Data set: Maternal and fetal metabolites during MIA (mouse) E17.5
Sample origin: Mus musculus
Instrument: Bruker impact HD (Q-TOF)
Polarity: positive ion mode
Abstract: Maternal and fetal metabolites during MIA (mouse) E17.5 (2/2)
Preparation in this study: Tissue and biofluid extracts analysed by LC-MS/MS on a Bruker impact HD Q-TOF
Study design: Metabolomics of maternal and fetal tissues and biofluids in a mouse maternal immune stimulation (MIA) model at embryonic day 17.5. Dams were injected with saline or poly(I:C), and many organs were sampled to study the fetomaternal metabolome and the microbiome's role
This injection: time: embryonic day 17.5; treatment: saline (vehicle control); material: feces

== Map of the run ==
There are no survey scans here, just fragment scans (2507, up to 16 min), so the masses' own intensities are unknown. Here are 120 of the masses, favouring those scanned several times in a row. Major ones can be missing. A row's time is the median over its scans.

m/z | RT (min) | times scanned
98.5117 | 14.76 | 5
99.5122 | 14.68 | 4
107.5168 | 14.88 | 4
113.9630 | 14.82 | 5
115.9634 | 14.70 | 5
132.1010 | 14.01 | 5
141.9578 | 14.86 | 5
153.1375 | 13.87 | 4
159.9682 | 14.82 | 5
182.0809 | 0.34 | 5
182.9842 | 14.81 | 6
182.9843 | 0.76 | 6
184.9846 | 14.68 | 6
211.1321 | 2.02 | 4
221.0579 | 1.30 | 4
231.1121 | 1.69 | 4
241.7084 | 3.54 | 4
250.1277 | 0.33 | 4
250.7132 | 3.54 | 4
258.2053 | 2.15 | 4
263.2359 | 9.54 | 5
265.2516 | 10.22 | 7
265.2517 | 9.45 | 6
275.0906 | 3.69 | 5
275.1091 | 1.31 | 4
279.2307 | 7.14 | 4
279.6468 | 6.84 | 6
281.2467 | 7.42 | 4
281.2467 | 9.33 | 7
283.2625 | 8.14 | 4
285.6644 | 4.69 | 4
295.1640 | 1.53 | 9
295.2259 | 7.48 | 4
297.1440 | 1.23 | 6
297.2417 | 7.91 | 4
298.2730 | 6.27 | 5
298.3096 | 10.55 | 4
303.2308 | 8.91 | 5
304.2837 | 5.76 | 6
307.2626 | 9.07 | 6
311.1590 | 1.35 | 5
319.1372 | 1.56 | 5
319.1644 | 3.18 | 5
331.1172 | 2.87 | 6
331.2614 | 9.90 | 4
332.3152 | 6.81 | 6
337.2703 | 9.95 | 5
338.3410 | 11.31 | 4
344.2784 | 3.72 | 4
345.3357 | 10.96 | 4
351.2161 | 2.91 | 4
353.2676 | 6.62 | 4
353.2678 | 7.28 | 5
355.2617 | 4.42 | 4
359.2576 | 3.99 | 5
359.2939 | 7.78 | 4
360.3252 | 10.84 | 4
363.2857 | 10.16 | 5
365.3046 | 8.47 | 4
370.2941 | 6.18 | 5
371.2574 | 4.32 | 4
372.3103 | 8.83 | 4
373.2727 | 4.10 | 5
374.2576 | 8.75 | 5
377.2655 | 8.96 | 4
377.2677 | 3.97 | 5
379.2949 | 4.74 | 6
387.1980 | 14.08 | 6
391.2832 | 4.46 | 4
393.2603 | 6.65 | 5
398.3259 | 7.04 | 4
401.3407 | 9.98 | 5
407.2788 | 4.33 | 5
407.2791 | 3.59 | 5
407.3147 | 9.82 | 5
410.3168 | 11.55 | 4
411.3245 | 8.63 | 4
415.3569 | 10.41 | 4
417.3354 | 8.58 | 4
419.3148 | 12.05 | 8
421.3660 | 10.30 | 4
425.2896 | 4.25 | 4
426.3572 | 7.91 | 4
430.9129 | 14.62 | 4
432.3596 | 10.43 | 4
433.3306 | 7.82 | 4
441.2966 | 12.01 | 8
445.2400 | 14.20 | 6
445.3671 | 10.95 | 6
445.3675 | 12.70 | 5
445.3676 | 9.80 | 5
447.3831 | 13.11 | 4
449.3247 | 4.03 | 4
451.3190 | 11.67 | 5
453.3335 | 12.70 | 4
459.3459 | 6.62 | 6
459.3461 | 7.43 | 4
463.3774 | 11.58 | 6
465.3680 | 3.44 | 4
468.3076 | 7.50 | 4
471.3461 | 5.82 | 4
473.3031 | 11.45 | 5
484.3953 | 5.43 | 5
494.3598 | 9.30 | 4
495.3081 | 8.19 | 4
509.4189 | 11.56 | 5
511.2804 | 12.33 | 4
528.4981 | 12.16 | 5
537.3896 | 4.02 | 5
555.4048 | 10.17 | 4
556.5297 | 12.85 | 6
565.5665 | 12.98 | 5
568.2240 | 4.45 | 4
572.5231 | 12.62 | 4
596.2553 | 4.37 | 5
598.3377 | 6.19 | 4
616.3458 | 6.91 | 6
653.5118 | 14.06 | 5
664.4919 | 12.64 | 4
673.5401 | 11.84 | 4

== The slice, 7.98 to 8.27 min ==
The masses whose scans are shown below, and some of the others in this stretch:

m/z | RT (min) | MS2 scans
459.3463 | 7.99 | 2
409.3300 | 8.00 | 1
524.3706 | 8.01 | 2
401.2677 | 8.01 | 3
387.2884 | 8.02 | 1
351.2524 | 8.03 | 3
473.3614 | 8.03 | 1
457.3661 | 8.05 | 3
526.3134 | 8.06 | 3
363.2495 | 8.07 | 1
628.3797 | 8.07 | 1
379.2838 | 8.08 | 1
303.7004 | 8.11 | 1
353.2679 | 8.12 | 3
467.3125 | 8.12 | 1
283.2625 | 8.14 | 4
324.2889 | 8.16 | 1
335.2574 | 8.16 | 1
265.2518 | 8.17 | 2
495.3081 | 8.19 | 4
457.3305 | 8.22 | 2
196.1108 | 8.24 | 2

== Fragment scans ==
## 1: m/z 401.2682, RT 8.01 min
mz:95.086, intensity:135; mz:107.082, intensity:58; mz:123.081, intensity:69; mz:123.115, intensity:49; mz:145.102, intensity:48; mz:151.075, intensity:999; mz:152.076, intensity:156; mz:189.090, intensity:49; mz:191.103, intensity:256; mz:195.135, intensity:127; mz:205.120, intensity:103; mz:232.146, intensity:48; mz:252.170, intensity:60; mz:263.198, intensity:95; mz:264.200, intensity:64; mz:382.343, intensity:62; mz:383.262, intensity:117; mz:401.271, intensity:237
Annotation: Ion C25H37O4+, likely [M+H]+ of C25H36O4; structure open. Confidence 0.89.
Peaks:
- 401.271 precursor
- 189.090 C12H13O2+
- 151.075 C9H11O2+
- 123.081 C8H11O+
- 95.086 C7H11+
Structure candidates for C25H36O4 [M+H]+, most likely first:
- 0.44 11'-carboxy-gamma-tocotrienol, CC(=CCCC1(C)CCc2cc(O)c(C)c(C)c2O1)CCC=C(C)CCC(=O)O
- 0.56 other

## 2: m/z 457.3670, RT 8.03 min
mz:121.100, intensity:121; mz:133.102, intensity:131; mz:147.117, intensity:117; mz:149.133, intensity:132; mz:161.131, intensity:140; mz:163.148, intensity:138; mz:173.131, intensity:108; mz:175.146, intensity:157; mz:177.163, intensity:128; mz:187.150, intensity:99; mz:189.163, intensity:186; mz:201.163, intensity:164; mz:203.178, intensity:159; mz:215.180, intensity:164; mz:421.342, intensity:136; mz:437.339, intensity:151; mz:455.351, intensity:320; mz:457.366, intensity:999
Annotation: Ion C30H49O3+, likely [M+H]+ of C30H48O3; structure open. Confidence 0.81.
Peaks:
- 457.366 precursor
- 203.178 C15H23+
- 201.163 C15H21+
- 189.163 C14H21+
- 177.163 C13H21+
- 173.131 C13H17+
- 163.148 C12H19+
- 161.131 C12H17+
- 149.133 C11H17+
- 147.117 C11H15+
- 133.102 C10H13+
- 121.100 C9H13+

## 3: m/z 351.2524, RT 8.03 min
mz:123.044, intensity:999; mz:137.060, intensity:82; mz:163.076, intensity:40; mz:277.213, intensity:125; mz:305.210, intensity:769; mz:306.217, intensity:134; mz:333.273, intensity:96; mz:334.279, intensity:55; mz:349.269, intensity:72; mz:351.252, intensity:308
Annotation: Ion C21H35O4+, likely [M+H]+ of C21H34O4; structure open. Confidence 0.87.
Peaks:
- 351.252 precursor
- 306.217 C19H30O3+•
- 305.210 C19H29O3+ (C2H6O lost)
- 137.060 C8H9O2+
- 123.044 C7H7O2+

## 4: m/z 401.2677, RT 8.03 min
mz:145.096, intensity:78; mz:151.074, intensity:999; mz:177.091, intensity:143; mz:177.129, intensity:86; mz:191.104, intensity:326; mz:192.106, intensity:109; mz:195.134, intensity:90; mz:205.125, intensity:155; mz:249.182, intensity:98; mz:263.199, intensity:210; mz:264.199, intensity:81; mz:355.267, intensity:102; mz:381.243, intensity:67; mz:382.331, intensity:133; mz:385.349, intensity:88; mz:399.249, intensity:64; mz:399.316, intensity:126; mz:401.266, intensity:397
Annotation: Ion C25H37O4+, likely [M+H]+ of C25H36O4; structure open. Confidence 0.71.
Peaks:
- 401.266 precursor
- 263.199 C17H27O2+
- 177.091 C11H13O2+
- 151.074 C9H11O2+
Structure candidates for C25H36O4 [M+H]+, most likely first:
- 0.20 11'-carboxy-gamma-tocotrienol, CC(=CCCC1(C)CCc2cc(O)c(C)c(C)c2O1)CCC=C(C)CCC(=O)O
- 0.09 CCOC(=O)C(=CCCC(C)=CCc1cc(OC)ccc1OC)CCC=C(C)C
- 0.71 other

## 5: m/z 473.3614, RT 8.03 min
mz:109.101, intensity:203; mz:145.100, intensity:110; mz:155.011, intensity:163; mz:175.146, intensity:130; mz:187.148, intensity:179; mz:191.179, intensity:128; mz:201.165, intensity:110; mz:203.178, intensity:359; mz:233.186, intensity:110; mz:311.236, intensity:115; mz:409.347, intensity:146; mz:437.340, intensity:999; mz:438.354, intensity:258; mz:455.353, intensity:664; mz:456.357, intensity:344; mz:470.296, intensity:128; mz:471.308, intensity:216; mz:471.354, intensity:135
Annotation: Ion formula C30H49O4+; adduct and structure open. Confidence 1.00.
Peaks:
- 456.357 C30H48O3+•
- 437.340 C30H45O2+ (2 H2O lost)
- 409.347 C29H45O+ (CH2O2 + H2O lost)
- 311.236 C22H31O+
- 203.178 C15H23+
- 191.179 C14H23+
- 187.148 C14H19+
- 175.146 C13H19+
- 145.100 C11H13+
- 109.101 C8H13+
Structure candidates for C30H48O4 [M+H]+, most likely first:
- 0.25 Echinocystic acid, CC1(C)CCC2(C(=O)O)C(O)CC3(C)C(=CCC4C5(C)CCC(O)C(C)(C)C5CCC43C)C2C1
- 0.09 Triptotriterpenic acid A, CC1(C(=O)O)CC(O)C2(C)CCC3(C)C(=CCC4C5(C)CCC(O)C(C)(C)C5CCC43C)C2C1
- 0.03 Hederagenin, CC1(C)CCC2(C(=O)O)CCC3(C)C(=CCC4C5(C)CCC(O)C(C)(CO)C5CCC43C)C2C1
- 0.03 Triptotriterpenic acid C, CC1C(C(=O)O)CC(O)C2(C)CCC3(C)C(=CCC4C5(C)CCC(O)C(C)(C)C5CCC43C)C12
- 0.60 other

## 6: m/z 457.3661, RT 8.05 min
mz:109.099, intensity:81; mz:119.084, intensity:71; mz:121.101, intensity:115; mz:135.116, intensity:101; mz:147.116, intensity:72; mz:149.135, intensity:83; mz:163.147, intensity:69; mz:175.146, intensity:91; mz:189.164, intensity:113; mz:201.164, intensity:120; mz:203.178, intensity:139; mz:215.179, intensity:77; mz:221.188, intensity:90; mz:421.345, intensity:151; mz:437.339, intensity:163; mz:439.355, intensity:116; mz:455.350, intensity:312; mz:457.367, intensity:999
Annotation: Ion C30H49O3+, likely [M+H]+ of C30H48O3; structure open.

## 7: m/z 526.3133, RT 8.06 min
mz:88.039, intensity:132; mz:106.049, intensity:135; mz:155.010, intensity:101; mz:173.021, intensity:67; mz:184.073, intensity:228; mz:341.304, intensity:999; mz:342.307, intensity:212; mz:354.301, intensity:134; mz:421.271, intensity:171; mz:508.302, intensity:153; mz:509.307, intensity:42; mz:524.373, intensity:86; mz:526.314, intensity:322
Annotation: [M+H]+ of LPS 18:0, C24H48NO9P. Confidence 0.91.
Peaks:
- 526.314 precursor
- 508.302 C24H47NO8P+ (H2O lost)
- 421.271 C21H42O6P+
- 341.304 C21H41O3+
- 184.073 C5H15NO4P+
- 173.021 C3H10O6P+
- 155.010 C3H8O5P+
- 106.049 C3H8NO3+
- 88.039 C3H6NO2+

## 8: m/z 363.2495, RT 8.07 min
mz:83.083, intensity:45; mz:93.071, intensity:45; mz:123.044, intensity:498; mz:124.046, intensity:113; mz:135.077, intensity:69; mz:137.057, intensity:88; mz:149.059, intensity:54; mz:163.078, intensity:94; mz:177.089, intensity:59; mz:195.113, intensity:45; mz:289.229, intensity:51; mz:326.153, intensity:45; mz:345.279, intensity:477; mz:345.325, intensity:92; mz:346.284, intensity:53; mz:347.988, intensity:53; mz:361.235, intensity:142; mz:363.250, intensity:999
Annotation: Best ion formula, uncertain: C20H36NaO4+.

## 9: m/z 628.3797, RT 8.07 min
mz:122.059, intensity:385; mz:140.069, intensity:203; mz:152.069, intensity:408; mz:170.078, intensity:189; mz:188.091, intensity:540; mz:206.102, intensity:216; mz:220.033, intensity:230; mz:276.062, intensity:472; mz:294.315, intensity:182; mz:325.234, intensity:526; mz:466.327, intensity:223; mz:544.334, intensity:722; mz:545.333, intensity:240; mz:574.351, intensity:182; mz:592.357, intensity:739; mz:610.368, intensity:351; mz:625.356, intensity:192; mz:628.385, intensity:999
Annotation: Neutral losses: H2O to 610.368, 2 H2O to 592.357, C6H10O5 to 466.327. Tentative formulas, best first: C34H55NNaO8+ 0.31. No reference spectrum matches.

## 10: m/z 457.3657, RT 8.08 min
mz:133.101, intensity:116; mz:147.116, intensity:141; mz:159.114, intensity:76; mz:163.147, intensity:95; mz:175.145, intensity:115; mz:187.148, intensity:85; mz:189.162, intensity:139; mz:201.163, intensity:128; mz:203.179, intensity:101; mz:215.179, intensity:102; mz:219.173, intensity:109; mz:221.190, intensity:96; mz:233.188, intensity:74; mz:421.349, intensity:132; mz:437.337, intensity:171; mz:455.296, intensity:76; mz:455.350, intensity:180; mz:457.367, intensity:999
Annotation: Ion formula C30H49O3+; adduct and structure open.

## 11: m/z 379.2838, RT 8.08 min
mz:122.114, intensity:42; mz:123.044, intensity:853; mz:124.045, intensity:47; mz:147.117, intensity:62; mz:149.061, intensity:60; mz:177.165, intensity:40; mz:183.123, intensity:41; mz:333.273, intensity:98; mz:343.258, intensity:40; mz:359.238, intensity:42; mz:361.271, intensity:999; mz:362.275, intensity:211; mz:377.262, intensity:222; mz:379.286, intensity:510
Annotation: Tentative formulas, best first: C23H39O4+ 0.97. Assuming C23H39O4+: fragments: 361.271 C23H37O3+, 147.117 C11H15+, 123.044 C7H7O2+. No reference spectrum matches.

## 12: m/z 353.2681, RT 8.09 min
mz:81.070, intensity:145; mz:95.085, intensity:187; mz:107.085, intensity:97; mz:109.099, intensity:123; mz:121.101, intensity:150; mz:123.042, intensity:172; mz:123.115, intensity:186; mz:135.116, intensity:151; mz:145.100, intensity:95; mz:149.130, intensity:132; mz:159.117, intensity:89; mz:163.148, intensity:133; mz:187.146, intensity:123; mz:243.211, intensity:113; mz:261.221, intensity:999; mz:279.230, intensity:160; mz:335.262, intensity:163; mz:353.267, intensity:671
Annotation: A weak lead: MG 18:3, C21H36O4, [M+H]+. Confidence 0.54.
Peaks:
- 353.267 precursor
- 279.230 C18H31O2+ (C3H6O2 lost)
- 261.221 C18H29O+ (C3H8O3 lost)
- 243.211 C18H27+
- 163.148 C12H19+
- 159.117 C12H15+
- 145.100 C11H13+
- 135.116 C10H15+
- 121.101 C9H13+
- 107.085 C8H11+
- 95.085 C7H11+
- 81.070 C6H9+

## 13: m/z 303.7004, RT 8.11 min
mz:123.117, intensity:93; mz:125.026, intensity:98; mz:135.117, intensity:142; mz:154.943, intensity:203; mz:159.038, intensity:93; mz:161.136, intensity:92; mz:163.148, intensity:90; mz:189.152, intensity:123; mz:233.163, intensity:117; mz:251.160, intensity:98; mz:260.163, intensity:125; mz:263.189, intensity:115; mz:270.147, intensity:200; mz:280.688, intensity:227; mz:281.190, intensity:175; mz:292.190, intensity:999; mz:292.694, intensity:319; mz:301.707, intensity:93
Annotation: Formula: undetermined. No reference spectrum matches.

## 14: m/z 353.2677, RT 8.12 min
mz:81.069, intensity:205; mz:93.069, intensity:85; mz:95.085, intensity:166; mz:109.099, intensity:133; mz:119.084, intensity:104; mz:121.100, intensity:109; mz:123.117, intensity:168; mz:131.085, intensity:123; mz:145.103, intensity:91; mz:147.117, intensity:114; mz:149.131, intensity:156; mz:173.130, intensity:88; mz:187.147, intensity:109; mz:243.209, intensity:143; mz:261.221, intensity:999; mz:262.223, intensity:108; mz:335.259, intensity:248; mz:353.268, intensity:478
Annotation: A weak lead: MG 18:3, C21H36O4, [M+H]+. Confidence 0.55.
Peaks:
- 353.268 precursor
- 261.221 C18H29O+ (C3H8O3 lost)
- 243.209 C18H27+
- 187.147 C14H19+
- 147.117 C11H15+
- 131.085 C10H11+
- 123.117 C9H15+
- 121.100 C9H13+
- 95.085 C7H11+
- 93.069 C7H9+
- 81.069 C6H9+

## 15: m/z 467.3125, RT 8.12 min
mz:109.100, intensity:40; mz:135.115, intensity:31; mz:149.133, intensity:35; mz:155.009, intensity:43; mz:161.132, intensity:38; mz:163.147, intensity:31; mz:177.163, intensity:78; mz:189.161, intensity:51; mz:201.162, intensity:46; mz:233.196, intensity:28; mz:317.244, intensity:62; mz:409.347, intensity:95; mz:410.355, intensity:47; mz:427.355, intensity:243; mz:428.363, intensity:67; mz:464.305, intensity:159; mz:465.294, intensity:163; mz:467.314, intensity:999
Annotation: By mass alone: 163.147 C12H19+, 161.132 C12H17+, 109.100 C8H13+. Formula: undetermined. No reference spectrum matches.

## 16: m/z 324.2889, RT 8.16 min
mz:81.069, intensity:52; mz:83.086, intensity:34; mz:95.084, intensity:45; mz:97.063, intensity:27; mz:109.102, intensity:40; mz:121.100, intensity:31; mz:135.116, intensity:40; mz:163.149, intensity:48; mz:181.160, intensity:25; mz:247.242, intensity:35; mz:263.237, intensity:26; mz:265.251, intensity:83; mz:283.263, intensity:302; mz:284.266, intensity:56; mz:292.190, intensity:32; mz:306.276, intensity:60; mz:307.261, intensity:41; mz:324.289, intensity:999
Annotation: Ion formula C20H38NO2+; adduct and structure open. Confidence 0.98.
Peaks:
- 324.289 precursor
- 307.261 C20H35O2+ (NH3 lost)
- 283.263 C18H35O2+ (C2H3N lost)
- 265.251 C18H33O+ (C2H5NO lost)
- 263.237 C18H31O+ (C2H7NO lost)
- 135.116 C10H15+
- 121.100 C9H13+
- 95.084 C7H11+
- 81.069 C6H9+

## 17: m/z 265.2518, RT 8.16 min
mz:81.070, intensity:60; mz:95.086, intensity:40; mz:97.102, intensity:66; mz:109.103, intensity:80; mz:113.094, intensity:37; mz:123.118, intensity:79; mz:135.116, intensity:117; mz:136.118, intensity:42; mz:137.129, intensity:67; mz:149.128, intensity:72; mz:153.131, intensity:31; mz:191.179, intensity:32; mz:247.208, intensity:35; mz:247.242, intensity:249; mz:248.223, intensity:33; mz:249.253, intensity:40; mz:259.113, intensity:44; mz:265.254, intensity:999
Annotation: Neutral losses: H2O to 247.242. By mass alone: 135.116 C10H15+, 81.070 C6H9+. Formula: undetermined. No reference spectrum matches.

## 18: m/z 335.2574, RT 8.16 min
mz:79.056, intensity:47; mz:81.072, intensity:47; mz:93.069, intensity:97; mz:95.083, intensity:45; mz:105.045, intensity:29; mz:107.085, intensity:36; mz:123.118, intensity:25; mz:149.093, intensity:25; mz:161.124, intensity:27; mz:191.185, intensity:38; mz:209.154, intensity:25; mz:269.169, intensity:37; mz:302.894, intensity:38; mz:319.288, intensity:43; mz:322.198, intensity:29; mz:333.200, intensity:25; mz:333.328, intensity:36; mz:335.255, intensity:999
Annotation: Ion formula C21H35O3+; adduct and structure open.

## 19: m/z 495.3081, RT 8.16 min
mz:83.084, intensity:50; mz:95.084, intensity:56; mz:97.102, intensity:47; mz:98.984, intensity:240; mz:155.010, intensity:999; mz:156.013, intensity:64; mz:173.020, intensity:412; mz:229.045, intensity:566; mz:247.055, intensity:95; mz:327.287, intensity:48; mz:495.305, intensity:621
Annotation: Likely the lipid LPG O-18:2 (C24H47O8P, [M+H]+). Confidence 0.74.
Peaks:
- 495.305 precursor
- 327.287 C20H39O3+
- 229.045 C6H14O7P+
- 173.020 C3H10O6P+
- 155.010 C3H8O5P+
- 98.984 H4O4P+

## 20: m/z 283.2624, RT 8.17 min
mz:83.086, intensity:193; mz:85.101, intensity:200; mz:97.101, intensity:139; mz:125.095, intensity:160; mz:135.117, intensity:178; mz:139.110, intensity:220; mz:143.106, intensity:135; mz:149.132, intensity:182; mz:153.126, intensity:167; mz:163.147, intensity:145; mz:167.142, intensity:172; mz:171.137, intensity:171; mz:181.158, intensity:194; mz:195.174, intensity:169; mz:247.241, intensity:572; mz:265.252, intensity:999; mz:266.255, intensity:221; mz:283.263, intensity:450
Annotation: Ion formula C18H35O2+; adduct and structure open. Confidence 1.00.
Peaks:
- 283.263 precursor
- 265.252 C18H33O+ (H2O lost)
- 247.241 C18H31+ (2 H2O lost)
- 195.174 C13H23O+ (C5H12O lost)
- 181.158 C12H21O+
- 171.137 C10H19O2+
- 167.142 C11H19O+
- 153.126 C10H17O+
- 149.132 C11H17+
- 143.106 C8H15O2+
- 139.110 C9H15O+
- 135.117 C10H15+
- 125.095 C8H13O+
- 97.101 C7H13+
- 85.101 C6H13+
- 83.086 C6H11+

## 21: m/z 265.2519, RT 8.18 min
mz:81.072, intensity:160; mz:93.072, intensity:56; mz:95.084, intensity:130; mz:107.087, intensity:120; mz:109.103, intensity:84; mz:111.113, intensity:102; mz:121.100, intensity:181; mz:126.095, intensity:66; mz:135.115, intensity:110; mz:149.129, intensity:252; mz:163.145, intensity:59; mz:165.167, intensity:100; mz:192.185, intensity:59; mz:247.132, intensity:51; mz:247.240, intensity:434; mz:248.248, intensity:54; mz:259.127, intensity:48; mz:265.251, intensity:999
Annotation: Ion formula C18H33O+; adduct and structure open.

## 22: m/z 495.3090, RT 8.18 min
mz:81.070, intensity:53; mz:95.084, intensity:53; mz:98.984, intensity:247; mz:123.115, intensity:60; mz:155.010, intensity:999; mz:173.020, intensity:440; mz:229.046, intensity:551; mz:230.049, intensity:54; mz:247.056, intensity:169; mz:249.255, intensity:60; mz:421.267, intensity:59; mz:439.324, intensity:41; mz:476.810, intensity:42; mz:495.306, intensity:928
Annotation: Likely the lipid LPG O-18:2 (C24H47O8P, [M+H]+). Confidence 0.74.
Peaks:
- 495.306 precursor
- 247.056 C6H16O8P+
- 229.046 C6H14O7P+
- 173.020 C3H10O6P+
- 155.010 C3H8O5P+
- 98.984 H4O4P+
- 81.070 C6H9+

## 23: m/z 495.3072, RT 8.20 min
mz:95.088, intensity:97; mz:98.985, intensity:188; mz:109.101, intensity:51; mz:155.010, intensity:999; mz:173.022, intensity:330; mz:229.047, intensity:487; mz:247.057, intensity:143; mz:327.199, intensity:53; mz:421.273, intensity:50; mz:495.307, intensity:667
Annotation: Ion C24H48O8P+, likely [M+H]+ of C24H47O8P; structure open. Confidence 0.95.
Peaks:
- 495.307 precursor
- 247.057 C6H16O8P+
- 229.047 C6H14O7P+
- 155.010 C3H8O5P+
- 109.101 C8H13+

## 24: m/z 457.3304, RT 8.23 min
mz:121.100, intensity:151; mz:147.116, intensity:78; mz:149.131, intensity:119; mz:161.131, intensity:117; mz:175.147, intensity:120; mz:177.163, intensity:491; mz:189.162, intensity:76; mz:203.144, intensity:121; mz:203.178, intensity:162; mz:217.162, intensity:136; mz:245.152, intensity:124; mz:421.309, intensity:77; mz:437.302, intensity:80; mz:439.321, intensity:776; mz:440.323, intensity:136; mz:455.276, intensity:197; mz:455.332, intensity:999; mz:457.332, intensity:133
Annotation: Ion C29H45O4+, likely [M+H]+ of C29H44O4; structure open.

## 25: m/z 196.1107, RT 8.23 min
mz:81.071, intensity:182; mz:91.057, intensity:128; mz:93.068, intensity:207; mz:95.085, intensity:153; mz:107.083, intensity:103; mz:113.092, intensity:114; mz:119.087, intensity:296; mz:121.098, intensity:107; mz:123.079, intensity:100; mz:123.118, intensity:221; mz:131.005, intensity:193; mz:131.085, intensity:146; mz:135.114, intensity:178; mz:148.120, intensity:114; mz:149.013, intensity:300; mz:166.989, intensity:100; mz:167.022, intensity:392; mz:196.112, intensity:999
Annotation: Best ion formula, uncertain: C14H14N+. Possibly formed in the source. Some main peaks are unassigned, so the spectrum may be mixed.

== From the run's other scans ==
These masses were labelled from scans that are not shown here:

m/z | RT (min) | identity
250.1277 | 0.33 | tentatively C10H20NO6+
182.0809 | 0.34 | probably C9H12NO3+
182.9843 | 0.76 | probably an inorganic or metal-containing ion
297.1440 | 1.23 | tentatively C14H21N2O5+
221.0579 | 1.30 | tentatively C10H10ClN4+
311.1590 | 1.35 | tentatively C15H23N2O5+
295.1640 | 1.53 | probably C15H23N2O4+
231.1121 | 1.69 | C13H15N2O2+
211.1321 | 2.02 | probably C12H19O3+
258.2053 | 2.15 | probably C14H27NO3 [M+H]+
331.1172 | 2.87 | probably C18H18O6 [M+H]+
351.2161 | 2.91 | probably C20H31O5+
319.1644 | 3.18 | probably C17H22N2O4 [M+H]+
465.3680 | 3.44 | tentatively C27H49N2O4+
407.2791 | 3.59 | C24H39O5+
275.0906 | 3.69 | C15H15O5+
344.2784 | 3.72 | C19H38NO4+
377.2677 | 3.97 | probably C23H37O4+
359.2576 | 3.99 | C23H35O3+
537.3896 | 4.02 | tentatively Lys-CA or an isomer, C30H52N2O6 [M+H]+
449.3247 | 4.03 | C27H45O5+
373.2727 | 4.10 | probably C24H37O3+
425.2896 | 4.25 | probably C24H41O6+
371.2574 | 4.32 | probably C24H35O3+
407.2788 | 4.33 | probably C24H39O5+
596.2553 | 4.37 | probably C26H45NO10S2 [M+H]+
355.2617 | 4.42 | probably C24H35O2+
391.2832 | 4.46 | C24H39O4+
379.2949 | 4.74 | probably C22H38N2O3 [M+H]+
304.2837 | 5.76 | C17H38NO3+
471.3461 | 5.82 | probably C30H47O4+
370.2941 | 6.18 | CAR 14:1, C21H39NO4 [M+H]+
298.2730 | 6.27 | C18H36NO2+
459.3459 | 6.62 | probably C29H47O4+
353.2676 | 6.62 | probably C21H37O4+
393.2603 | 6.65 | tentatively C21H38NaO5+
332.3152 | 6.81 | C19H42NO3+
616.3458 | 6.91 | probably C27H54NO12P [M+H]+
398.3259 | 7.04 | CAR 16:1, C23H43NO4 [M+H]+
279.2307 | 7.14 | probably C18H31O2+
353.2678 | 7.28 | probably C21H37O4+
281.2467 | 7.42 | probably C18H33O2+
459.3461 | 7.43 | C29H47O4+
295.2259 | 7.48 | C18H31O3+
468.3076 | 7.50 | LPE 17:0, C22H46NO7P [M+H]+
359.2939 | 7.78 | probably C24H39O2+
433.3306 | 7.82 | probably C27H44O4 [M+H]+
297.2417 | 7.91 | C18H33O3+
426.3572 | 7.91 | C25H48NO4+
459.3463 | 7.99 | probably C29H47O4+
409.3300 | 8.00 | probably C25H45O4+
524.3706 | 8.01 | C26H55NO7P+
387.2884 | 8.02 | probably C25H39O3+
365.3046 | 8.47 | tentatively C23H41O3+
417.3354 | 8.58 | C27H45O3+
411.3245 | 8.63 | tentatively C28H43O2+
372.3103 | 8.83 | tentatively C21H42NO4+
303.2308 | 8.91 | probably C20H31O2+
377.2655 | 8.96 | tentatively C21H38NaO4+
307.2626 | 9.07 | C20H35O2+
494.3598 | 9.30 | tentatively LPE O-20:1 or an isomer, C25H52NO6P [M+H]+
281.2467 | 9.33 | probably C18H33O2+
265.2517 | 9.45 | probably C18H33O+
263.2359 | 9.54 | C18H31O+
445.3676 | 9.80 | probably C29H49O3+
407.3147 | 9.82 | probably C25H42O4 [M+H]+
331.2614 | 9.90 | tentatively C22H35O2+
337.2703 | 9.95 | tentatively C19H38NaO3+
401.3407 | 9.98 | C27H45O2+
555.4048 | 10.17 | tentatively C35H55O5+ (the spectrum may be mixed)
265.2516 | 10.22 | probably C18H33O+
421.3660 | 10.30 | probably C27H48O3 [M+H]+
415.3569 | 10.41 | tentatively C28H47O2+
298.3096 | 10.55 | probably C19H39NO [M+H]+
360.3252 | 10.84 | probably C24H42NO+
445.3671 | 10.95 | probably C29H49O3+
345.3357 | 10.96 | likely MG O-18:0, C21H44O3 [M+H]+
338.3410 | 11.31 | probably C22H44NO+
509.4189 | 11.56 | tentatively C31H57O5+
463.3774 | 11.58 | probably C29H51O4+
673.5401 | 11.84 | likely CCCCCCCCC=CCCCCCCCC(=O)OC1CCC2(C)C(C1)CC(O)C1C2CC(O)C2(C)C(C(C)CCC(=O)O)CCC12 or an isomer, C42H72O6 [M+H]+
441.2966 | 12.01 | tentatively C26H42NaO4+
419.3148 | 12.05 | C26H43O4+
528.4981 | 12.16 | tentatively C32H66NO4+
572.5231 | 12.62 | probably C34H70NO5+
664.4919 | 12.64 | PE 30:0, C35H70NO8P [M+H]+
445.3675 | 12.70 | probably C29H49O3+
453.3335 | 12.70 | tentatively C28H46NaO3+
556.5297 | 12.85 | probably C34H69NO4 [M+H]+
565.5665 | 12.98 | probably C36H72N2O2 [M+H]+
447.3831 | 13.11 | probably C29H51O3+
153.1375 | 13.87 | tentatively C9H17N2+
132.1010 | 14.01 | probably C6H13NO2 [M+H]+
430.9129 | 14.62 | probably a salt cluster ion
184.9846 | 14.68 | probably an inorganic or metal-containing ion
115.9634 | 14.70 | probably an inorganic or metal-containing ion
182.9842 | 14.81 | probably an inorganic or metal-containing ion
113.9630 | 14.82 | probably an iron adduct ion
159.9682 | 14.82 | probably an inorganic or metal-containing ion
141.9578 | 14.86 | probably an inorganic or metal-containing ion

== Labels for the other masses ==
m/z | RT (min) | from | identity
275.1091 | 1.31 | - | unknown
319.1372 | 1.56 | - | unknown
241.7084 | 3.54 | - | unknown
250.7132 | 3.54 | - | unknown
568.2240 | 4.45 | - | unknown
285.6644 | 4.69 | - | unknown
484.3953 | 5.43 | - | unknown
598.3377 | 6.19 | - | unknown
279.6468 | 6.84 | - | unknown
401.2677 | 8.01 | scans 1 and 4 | probably C25H36O4 [M+H]+
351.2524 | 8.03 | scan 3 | probably C21H34O4 [M+H]+
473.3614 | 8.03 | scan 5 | C30H49O4+
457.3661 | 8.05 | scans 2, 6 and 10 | probably C30H48O3 [M+H]+
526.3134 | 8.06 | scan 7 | LPS 18:0, C24H48NO9P [M+H]+
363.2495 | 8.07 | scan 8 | tentatively C20H36NaO4+
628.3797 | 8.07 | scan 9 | unknown
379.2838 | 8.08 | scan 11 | unknown
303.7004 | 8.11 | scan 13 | unknown
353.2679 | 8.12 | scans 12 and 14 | tentatively MG 18:3, C21H36O4 [M+H]+
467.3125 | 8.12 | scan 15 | unknown
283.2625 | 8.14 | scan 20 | C18H35O2+
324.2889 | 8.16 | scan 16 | C20H38NO2+
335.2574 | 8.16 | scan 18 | probably C21H35O3+
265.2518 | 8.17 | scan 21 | probably C18H33O+
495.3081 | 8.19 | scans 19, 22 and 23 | likely LPG O-18:2, C24H47O8P [M+H]+
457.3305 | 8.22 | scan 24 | probably C29H44O4 [M+H]+
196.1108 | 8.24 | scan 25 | tentatively C14H14N+ (the spectrum may be mixed)
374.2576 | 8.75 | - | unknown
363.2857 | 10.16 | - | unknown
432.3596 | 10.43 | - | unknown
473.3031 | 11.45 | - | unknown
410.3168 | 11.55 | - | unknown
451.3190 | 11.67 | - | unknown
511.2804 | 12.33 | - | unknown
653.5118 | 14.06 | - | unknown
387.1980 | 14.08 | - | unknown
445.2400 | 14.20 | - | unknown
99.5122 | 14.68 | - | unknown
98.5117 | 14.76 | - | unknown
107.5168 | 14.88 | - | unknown